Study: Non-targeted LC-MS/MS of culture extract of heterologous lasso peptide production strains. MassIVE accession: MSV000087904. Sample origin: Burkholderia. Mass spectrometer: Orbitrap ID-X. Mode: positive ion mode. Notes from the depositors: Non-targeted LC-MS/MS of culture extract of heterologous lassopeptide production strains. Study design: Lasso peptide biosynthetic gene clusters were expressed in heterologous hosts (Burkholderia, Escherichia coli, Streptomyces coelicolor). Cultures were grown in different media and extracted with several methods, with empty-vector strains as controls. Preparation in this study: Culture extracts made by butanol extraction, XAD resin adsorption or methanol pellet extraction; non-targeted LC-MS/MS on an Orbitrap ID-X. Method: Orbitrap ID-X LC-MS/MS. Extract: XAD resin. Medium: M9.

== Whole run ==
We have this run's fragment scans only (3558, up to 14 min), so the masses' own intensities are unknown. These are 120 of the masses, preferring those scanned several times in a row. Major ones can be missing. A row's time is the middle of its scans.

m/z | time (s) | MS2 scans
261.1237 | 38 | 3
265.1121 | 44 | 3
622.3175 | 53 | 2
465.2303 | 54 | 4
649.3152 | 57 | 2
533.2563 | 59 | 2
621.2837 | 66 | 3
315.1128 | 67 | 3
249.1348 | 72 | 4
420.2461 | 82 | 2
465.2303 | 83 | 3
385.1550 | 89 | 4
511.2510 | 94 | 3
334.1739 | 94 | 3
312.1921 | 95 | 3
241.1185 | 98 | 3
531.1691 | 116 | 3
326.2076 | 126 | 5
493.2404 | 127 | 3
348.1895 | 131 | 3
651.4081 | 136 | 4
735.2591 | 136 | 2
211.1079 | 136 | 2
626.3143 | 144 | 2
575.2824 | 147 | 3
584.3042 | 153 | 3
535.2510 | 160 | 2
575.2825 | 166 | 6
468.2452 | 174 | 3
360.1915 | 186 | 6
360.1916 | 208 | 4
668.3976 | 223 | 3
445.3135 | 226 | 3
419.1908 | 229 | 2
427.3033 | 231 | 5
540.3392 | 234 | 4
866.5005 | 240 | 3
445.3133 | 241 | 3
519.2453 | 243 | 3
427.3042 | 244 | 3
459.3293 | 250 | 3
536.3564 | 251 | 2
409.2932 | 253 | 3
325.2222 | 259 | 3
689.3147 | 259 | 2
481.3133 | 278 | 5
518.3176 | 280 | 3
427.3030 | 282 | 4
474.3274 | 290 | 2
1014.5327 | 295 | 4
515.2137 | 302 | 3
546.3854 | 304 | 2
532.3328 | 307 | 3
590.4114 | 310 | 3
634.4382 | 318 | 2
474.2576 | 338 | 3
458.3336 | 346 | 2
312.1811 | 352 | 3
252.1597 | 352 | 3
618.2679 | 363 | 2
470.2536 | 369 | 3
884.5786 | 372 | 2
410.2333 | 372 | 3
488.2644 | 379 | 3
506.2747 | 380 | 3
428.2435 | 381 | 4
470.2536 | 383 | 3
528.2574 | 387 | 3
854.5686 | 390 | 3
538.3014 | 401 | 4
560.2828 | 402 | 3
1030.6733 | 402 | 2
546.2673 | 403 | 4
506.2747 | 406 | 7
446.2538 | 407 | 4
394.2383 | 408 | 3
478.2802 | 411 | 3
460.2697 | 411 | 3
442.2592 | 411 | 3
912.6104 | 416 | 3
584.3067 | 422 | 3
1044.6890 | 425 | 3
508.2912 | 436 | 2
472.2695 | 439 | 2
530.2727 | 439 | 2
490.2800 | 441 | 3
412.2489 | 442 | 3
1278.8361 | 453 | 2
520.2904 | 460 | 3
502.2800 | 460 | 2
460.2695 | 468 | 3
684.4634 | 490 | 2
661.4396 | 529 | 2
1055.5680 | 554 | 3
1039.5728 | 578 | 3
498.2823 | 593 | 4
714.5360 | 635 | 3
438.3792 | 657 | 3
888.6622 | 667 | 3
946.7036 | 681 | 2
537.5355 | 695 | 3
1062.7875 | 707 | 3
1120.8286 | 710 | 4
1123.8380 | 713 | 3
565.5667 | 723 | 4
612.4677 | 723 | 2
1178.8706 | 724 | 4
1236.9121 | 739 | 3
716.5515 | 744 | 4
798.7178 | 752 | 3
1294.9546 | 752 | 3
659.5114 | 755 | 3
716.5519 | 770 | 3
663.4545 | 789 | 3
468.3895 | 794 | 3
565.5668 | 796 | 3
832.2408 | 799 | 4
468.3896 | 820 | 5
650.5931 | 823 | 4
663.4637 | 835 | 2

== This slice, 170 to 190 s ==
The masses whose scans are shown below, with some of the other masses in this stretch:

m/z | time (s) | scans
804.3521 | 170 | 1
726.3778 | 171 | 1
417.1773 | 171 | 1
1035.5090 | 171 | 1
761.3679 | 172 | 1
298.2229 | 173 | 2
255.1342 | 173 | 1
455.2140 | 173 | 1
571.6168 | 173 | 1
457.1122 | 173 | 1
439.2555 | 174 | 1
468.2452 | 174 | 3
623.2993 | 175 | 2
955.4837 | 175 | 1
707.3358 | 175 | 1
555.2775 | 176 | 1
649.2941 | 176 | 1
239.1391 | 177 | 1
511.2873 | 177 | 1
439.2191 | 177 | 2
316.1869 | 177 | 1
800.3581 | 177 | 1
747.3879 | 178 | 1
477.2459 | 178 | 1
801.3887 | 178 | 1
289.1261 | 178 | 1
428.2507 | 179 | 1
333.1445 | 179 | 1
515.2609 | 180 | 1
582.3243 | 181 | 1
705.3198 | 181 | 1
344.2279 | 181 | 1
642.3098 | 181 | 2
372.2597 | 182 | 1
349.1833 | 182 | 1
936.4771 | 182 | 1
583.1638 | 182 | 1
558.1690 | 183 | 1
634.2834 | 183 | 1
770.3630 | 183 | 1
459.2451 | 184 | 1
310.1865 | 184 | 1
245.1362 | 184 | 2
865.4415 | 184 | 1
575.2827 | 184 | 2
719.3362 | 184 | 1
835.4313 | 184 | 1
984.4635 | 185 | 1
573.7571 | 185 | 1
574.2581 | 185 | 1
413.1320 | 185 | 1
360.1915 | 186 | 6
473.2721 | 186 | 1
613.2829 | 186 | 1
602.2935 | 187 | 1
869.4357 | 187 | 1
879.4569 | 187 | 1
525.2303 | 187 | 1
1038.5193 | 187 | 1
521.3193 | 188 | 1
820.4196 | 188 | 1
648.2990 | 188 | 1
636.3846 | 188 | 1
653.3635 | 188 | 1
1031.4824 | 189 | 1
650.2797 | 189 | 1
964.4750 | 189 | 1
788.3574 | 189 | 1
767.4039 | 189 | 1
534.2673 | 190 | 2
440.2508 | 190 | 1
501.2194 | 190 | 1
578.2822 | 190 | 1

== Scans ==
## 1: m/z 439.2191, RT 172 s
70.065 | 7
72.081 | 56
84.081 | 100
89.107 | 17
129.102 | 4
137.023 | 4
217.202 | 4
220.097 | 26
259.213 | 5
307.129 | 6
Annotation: Best ion formula, uncertain: C20H31N4O7+. Another ion of the same compound would help confirm this.
Peak formulas, by exact mass:
307.129 = C15H19N2O5+ (C5H12N2O2 lost)
259.213 = C12H27N4O2+ (C8H4O5 lost)
220.097 = C12H14NO3+
129.102 = C6H13N2O+
89.107 = C4H13N2+
84.081 = C5H10N+
72.081 = C4H10N+
70.065 = C4H8N+

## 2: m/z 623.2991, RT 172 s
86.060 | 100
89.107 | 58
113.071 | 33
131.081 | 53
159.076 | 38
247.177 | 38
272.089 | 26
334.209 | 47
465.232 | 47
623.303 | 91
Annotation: C23H43N8O12+; most likely C23H42N8O12 as [M+H]+. No structure assigned.
Peak formulas, by exact mass:
623.303 = C23H43N8O12+ precursor
272.089 = C11H10N7O2+
159.076 = C6H11N2O3+
131.081 = C5H11N2O2+
113.071 = C5H9N2O+
89.107 = C4H13N2+
86.060 = C4H8NO+

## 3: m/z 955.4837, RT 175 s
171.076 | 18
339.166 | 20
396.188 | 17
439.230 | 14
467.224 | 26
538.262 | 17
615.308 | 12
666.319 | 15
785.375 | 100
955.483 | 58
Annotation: By mass alone: 171.076 C7H11N2O3+. No confident formula. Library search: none.

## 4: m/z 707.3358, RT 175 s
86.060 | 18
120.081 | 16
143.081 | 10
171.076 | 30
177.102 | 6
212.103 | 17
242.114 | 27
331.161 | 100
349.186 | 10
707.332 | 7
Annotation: By mass alone: 171.076 C7H11N2O3+, 143.081 C6H11N2O2+, 120.081 C8H10N+, 86.060 C4H8NO+. Commonly read as 120.081 (phenylalanine immonium), though other structures fit. Formula candidates: C30H51N4O15+ 0.08. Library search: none.

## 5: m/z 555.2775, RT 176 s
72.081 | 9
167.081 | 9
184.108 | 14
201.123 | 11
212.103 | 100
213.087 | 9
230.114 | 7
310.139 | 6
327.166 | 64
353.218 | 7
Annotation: C24H39N6O9+; most likely C24H38N6O9 as [M+H]+. No structure assigned. Class: Polypeptides.
Peak formulas, by exact mass:
310.139 = C14H20N3O5+
230.114 = C9H16N3O4+
213.087 = C9H13N2O4+
212.103 = C9H14N3O3+
201.123 = C9H17N2O3+
184.108 = C8H14N3O2+
167.081 = C8H11N2O2+
72.081 = C4H10N+
Ranked candidates for C24H38N6O9 [M+H]+:
CCC(C)C(NC(=O)C(N)CC(=O)O)C(=O)N1CCCC1C(=O)NC(CC(N)=O)C(=O)N1CCCC1C(=O)O (in silico): 0.07
CC(C)CC(NC(=O)C(N)CC(=O)O)C(=O)N1CCCC1C(=O)NC(CC(N)=O)C(=O)N1CCCC1C(=O)O (in silico): 0.03
something else: 0.90

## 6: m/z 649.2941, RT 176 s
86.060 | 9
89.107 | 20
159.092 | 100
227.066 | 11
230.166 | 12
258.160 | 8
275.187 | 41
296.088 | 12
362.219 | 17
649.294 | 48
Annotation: By mass alone: 159.092 C10H11N2+, 89.107 C4H13N2+, 86.060 C4H8NO+. Commonly read as 159.092 (tryptophan immonium), though other structures fit. No confident formula. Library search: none.

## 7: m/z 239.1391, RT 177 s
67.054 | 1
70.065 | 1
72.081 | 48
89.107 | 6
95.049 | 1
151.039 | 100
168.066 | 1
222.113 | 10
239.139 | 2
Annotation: C12H19N2O3+; most likely C12H18N2O3 as [M+H]+. No structure assigned.
Peak formulas, by exact mass:
239.139 = C12H19N2O3+ precursor
222.113 = C12H16NO3+ (NH3 lost)
151.039 = C8H7O3+ (C4H12N2 lost)
89.107 = C4H13N2+ (C8H6O3 lost)
72.081 = C4H10N+ (C8H9NO3 lost)
Ranked candidates for C12H18N2O3 [M+H]+:
COc1cc(C(=O)NCCCCN)ccc1O (in silico): 0.21
something else: 0.79

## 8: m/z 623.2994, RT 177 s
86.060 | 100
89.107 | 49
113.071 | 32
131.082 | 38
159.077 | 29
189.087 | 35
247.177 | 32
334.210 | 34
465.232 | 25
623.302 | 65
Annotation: C23H43N8O12+; most likely C23H42N8O12 as [M+H]+. No structure assigned.
Peak formulas, by exact mass:
623.302 = C23H43N8O12+ precursor
247.177 = C10H23N4O3+
159.077 = C6H11N2O3+
131.082 = C5H11N2O2+
113.071 = C5H9N2O+
89.107 = C4H13N2+
86.060 = C4H8NO+

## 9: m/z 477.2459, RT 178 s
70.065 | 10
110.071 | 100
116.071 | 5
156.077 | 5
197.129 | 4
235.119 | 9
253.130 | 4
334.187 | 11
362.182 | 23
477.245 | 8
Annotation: Level 3: related to the [M+H]+ ion of Pglu-his-pro, O=C1CCC(C(=O)NC(Cc2cnc[nH]2)C(=O)N2CCCC2C(=O)O)N1, with +C6H11NO (+113.0841 Da). So [M+H]+ of C22H32N6O6. The formula is firmer than the structure.
Peak formulas, by exact mass:
477.245 = C22H33N6O6+ precursor
362.182 = C17H24N5O4+ (C5H9NO2 lost)
334.187 = C16H24N5O3+ (C6H9NO3 lost)
235.119 = C11H15N4O2+
197.129 = C10H17N2O2+
156.077 = C6H10N3O2+
116.071 = C5H10NO2+
110.071 = C5H8N3+
70.065 = C4H8N+

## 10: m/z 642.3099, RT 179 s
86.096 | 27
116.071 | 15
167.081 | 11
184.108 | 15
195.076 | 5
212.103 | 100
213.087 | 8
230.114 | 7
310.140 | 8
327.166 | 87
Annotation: Ion formula C27H44N7O11+; adduct and structure open.
Peak formulas, by exact mass:
327.166 = C14H23N4O5+
310.140 = C14H20N3O5+
213.087 = C9H13N2O4+
212.103 = C9H14N3O3+
195.076 = C9H11N2O3+
184.108 = C8H14N3O2+
167.081 = C8H11N2O2+
116.071 = C5H10NO2+
86.096 = C5H12N+

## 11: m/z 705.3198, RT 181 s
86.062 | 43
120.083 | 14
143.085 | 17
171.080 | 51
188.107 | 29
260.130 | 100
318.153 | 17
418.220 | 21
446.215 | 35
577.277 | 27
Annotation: C31H45N8O11+; most likely C31H44N8O11 as [M+H]+. No structure assigned. This scan alone may not settle the call.
Peak formulas, by exact mass:
446.215 = C20H28N7O5+
418.220 = C19H28N7O4+
318.153 = C12H22N4O6+•
188.107 = C12H14NO+
171.080 = C12H11O+
143.085 = C11H11+

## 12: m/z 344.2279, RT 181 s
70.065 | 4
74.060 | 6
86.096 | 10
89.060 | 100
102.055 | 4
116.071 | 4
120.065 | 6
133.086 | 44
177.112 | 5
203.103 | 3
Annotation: [M+NH4]+ of C14H30O8: heptaethylene glycol, OCCOCCOCCOCCOCCOCCOCCO.
Peak formulas, by exact mass:
177.112 = C8H17O4+
89.060 = C4H9O2+
Ranked candidates for C14H30O8 [M+NH4]+:
heptaethylene glycol, OCCOCCOCCOCCOCCOCCOCCO: 0.92
something else: 0.08

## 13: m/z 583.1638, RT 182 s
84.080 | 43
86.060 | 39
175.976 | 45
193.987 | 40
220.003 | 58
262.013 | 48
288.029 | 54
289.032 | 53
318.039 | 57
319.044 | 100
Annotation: By mass alone: 86.060 C4H8NO+, 84.080 C5H10N+. Commonly read as 84.080 (lysine or pipecolate immonium), though other structures fit. No confident formula. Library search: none.

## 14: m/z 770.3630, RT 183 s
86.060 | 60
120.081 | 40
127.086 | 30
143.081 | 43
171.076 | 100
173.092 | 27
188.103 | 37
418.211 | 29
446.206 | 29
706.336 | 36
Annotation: By mass alone: 173.092 C7H13N2O3+, 171.076 C7H11N2O3+, 143.081 C6H11N2O2+, 127.086 C6H11N2O+, 120.081 C8H10N+, 86.060 C4H8NO+. Commonly read as 120.081 (phenylalanine immonium), though other structures fit. No confident formula. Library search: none.

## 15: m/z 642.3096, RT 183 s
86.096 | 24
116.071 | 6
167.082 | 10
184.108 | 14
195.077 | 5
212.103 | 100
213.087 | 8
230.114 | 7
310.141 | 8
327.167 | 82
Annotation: Ion formula C27H44N7O11+; adduct and structure open.
Peak formulas, by exact mass:
327.167 = C14H23N4O5+
212.103 = C9H14N3O3+
195.077 = C9H11N2O3+
184.108 = C8H14N3O2+
167.082 = C8H11N2O2+
116.071 = C5H10NO2+
86.096 = C5H12N+

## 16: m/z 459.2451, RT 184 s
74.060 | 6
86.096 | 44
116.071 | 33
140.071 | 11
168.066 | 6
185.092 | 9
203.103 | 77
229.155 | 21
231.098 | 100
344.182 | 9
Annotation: C20H35N4O8+; most likely C20H34N4O8 as [M+H]+. No structure assigned.
Peak formulas, by exact mass:
344.182 = C15H26N3O6+ (C5H9NO2 lost)
231.098 = C9H15N2O5+
229.155 = C11H21N2O3+
203.103 = C8H15N2O4+
185.092 = C8H13N2O3+
168.066 = C8H10NO3+
140.071 = C7H10NO2+
116.071 = C5H10NO2+
86.096 = C5H12N+
74.060 = C3H8NO+
Ranked candidates for C20H34N4O8 [M+H]+:
CCC(C)C(NC(=O)C(CCC(=O)O)NC(=O)C(N)C(C)O)C(=O)N1CCCC1C(=O)O (in silico): 0.06
CC(C)CC(NC(=O)C(CCC(=O)O)NC(=O)C(N)C(C)O)C(=O)N1CCCC1C(=O)O (in silico): 0.06
something else: 0.88

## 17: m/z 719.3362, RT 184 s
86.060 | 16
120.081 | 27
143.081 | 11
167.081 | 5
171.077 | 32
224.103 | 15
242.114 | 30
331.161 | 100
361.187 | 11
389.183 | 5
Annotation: Best ion formula, uncertain: C32H47N8O11+. Another ion of the same compound would help confirm this.
Peak formulas, by exact mass:
361.187 = C18H25N4O4+
331.161 = C13H23N4O6+
224.103 = C10H14N3O3+
171.077 = C7H11N2O3+
167.081 = C8H11N2O2+
143.081 = C6H11N2O2+
120.081 = C8H10N+
86.060 = C4H8NO+

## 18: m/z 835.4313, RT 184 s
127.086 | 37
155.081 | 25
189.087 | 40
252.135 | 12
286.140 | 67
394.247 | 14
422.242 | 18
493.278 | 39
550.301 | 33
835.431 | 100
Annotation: By mass alone: 155.081 C7H11N2O2+, 127.086 C6H11N2O+. No confident formula. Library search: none.

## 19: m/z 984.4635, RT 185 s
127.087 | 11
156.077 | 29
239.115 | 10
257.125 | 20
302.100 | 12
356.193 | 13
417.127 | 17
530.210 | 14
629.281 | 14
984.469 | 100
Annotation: By mass alone: 156.077 C6H10N3O2+, 127.087 C6H11N2O+. No confident formula. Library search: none.

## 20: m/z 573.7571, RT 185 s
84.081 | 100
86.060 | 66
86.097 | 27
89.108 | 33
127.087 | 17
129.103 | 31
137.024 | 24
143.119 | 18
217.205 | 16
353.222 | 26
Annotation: By mass alone: 89.108 C4H13N2+. No confident formula. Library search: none.

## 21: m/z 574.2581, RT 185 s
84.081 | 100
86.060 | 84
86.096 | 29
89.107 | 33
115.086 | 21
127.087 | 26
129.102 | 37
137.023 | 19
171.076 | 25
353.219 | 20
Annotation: By mass alone: 171.076 C7H11N2O3+, 129.102 C6H13N2O+, 127.087 C6H11N2O+, 115.086 C5H11N2O+, 89.107 C4H13N2+, 86.096 C5H12N+, 86.060 C4H8NO+, 84.081 C5H10N+. Commonly read as 86.096 (leucine or isoleucine immonium), 84.081 (lysine or pipecolate immonium), though other structures fit. No confident formula. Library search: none.

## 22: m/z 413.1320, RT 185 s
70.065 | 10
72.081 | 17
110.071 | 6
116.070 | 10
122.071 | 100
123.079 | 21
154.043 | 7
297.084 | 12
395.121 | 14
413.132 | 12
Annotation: Best ion formula, uncertain: C19H22N2NaO7+. Another ion of the same compound would help confirm this.
Peak formulas, by exact mass:
413.132 = C19H22N2NaO7+ precursor
395.121 = C19H20N2NaO6+ (H2O lost)
297.084 = C14H14N2NaO4+ (C5H8O3 lost)
123.079 = C6H12NaO+
116.070 = C5H10NO2+
72.081 = C4H10N+
70.065 = C4H8N+

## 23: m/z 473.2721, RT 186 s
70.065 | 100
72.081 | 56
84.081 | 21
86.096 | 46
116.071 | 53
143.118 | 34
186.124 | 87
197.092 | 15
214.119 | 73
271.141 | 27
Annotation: C20H37N6O7+; most likely C20H36N6O7 as [M+H]+. No structure assigned.
Peak formulas, by exact mass:
271.141 = C13H21NO5+•
214.119 = C9H16N3O3+
197.092 = C9H13N2O3+
186.124 = C8H16N3O2+
143.118 = C7H15N2O+
116.071 = C5H10NO2+
86.096 = C5H12N+
84.081 = C5H10N+
72.081 = C4H10N+
70.065 = C4H8N+

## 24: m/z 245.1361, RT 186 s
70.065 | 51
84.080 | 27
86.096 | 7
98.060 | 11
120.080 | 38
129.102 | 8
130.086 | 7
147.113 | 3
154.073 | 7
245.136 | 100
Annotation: Losses from the precursor: C3H9NO2 to 154.073. By mass alone: 129.102 C6H13N2O+, 120.080 C8H10N+, 98.060 C5H8NO+, 86.096 C5H12N+, 84.080 C5H10N+, 70.065 C4H8N+. Commonly read as 120.080 (phenylalanine immonium), 84.080 (lysine or pipecolate immonium), 70.065 (proline immonium), though other structures fit. Formula candidates: C8H17N6O3+ 0.13. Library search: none.

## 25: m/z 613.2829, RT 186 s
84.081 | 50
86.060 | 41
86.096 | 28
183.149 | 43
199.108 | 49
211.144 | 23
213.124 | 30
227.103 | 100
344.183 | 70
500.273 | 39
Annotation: C26H41N6O11+; most likely C26H40N6O11 as [M+H]+. No structure assigned. This scan alone may not settle the call.
Peak formulas, by exact mass:
344.183 = C17H28O7+•
213.124 = C10H17N2O3+
211.144 = C11H19N2O2+
199.108 = C9H15N2O3+
183.149 = C10H19N2O+
86.096 = C5H12N+
86.060 = C4H8NO+
84.081 = C5H10N+
Ranked candidates for C26H40N6O11 [M+H]+:
CC(NC(=O)C1CCC(=O)N1)C(=O)NC(CO)C(=O)N1CCCC1C(=O)NC(CCC(=O)O)C(=O)NC(C(=O)O)C(C)C (in silico): 0.11
something else: 0.89

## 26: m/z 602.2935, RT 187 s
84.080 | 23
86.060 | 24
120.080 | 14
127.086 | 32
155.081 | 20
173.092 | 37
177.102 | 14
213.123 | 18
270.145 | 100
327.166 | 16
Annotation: Best ion formula, uncertain: C28H40N7O8+. Another ion of the same compound would help confirm this.
Peak formulas, by exact mass:
327.166 = C14H23N4O5+
213.123 = C10H17N2O3+
177.102 = C10H13N2O+
173.092 = C7H13N2O3+
155.081 = C7H11N2O2+
127.086 = C6H11N2O+
120.080 = C8H10N+
86.060 = C4H8NO+
84.080 = C5H10N+

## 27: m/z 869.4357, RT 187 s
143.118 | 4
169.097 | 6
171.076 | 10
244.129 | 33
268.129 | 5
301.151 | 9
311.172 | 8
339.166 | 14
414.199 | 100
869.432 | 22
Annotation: By mass alone: 171.076 C7H11N2O3+, 169.097 C8H13N2O2+. No confident formula. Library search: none.

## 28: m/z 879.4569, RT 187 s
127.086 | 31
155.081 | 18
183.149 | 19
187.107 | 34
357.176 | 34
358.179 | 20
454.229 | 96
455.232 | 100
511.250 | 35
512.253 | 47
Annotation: By mass alone: 155.081 C7H11N2O2+, 127.086 C6H11N2O+. No confident formula. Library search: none.

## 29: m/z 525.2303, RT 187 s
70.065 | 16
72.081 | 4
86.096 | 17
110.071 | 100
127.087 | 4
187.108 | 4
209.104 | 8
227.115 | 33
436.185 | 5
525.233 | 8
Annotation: Best ion formula, uncertain: C25H34N4NaO7+. Another ion of the same compound would help confirm this.
Peak formulas, by exact mass:
525.233 = C25H34N4NaO7+ precursor
110.071 = C5H8N3+
86.096 = C5H12N+
72.081 = C4H10N+
70.065 = C4H8N+

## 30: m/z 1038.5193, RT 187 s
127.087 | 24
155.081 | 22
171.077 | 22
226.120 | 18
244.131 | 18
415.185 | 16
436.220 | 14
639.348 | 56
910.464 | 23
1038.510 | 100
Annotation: By mass alone: 171.077 C7H11N2O3+, 155.081 C7H11N2O2+, 127.087 C6H11N2O+. No confident formula. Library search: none.

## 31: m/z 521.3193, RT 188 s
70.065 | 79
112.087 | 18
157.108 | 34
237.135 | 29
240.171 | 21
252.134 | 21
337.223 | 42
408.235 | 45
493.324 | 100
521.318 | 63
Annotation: Best ion formula, uncertain: C24H41N8O5+.
Peak formulas, by exact mass:
521.318 = C24H41N8O5+ precursor
493.324 = C23H41N8O4+ (CO lost)
408.235 = C18H30N7O4+ (C6H11NO lost)
337.223 = C17H29N4O3+ (C7H12N4O2 lost)
252.134 = C12H18N3O3+
240.171 = C12H22N3O2+
237.135 = C11H17N4O2+
157.108 = C6H13N4O+
112.087 = C5H10N3+
70.065 = C4H8N+

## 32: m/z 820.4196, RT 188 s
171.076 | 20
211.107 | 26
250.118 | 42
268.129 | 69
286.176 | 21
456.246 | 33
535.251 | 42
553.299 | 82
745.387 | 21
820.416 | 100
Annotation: Losses from the precursor: C2H5NO2 to 745.387. By mass alone: 171.076 C7H11N2O3+. No confident formula. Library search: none.

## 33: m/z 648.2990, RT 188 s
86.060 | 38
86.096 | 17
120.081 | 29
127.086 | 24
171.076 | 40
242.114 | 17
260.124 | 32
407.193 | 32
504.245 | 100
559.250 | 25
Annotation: By mass alone: 171.076 C7H11N2O3+, 127.086 C6H11N2O+, 120.081 C8H10N+, 86.096 C5H12N+, 86.060 C4H8NO+. Commonly read as 120.081 (phenylalanine immonium), 86.096 (leucine or isoleucine immonium), though other structures fit. No confident formula. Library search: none.

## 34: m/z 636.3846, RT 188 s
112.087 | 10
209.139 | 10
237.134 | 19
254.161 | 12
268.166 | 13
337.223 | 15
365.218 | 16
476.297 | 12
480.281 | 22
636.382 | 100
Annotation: C29H50N9O7+; most likely C29H49N9O7 as [M+H]+. No structure assigned.
Peak formulas, by exact mass:
636.382 = C29H50N9O7+ precursor
480.281 = C23H38N5O6+ (C6H12N4O lost)
476.297 = C23H38N7O4+ (C6H12N2O3 lost)
365.218 = C18H29N4O4+
337.223 = C17H29N4O3+
268.166 = C13H22N3O3+
254.161 = C11H20N5O2+
237.134 = C11H17N4O2+
209.139 = C10H17N4O+
112.087 = C5H10N3+

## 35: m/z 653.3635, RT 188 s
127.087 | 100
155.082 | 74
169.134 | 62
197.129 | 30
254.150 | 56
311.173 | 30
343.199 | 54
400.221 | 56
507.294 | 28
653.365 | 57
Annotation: By mass alone: 169.134 C9H17N2O+, 155.082 C7H11N2O2+, 127.087 C6H11N2O+. No confident formula. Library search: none.

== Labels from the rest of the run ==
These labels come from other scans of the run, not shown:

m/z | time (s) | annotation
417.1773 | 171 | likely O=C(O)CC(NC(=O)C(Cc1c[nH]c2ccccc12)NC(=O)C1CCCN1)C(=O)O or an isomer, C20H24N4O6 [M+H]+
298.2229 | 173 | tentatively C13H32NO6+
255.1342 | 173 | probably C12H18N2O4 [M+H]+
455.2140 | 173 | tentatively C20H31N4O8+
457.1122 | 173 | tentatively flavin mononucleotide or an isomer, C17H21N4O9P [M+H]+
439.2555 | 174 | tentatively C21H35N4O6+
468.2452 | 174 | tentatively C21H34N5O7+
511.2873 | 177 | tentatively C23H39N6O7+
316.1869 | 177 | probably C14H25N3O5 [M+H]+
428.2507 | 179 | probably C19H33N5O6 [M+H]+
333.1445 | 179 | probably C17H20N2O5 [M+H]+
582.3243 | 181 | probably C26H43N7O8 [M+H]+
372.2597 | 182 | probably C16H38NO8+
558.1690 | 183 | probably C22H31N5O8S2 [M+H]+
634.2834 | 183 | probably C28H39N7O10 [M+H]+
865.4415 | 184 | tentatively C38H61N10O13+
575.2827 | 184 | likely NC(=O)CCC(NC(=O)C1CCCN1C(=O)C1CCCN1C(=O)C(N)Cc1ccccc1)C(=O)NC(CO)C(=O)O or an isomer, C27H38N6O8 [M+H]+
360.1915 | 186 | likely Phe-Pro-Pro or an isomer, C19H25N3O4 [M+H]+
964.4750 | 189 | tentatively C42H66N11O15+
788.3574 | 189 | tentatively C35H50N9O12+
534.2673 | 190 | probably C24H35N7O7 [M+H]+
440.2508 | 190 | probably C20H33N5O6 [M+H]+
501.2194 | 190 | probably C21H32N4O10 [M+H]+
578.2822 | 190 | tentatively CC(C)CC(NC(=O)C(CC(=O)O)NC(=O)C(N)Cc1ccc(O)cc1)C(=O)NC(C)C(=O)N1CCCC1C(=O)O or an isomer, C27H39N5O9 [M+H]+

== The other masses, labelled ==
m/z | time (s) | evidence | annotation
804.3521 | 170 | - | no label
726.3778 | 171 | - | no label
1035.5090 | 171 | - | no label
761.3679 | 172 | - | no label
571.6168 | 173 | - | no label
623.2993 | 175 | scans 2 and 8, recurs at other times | probably C23H42N8O12 [M+H]+ (perhaps background, or a peak's tail)
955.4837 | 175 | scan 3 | no label
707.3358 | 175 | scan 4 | no label
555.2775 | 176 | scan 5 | probably C24H38N6O9 [M+H]+
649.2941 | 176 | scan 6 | no label
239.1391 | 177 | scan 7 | probably C12H18N2O3 [M+H]+
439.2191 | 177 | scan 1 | tentatively C20H31N4O7+
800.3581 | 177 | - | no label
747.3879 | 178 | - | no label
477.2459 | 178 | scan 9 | probably C22H32N6O6 [M+H]+
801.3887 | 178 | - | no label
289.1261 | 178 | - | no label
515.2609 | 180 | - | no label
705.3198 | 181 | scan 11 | probably C31H44N8O11 [M+H]+
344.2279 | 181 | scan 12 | heptaethylene glycol, C14H30O8 [M+NH4]+, usually a lab contaminant
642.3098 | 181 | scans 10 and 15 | C27H44N7O11+
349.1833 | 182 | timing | probably [M+Na]+ of the molecule that gives 344.2279 (heptaethylene glycol), usually a lab contaminant
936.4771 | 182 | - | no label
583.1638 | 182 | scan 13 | no label
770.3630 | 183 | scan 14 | no label
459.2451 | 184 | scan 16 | probably C20H34N4O8 [M+H]+
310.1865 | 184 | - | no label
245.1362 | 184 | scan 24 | no label
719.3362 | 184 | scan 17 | tentatively C32H47N8O11+
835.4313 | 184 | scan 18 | no label
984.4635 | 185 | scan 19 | no label
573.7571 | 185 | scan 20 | no label
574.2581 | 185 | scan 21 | no label
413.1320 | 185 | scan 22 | tentatively C19H22N2NaO7+
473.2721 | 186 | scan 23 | probably C20H36N6O7 [M+H]+
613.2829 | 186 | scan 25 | probably C26H40N6O11 [M+H]+
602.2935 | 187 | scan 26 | tentatively C28H40N7O8+
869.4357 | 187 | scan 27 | no label
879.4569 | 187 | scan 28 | no label
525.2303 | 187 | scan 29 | tentatively C25H34N4NaO7+
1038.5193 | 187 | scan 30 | no label
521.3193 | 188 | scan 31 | tentatively C24H41N8O5+
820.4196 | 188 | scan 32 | no label
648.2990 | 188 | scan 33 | no label
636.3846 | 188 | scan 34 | probably C29H49N9O7 [M+H]+
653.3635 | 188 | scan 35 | no label
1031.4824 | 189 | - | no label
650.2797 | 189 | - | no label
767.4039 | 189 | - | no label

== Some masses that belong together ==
- At 181 s, 2 masses probably come from one molecule, heptaethylene glycol (C14H30O8), usually a lab contaminant: 344.2279 [M+NH4]+ and 349.1833 [M+Na]+.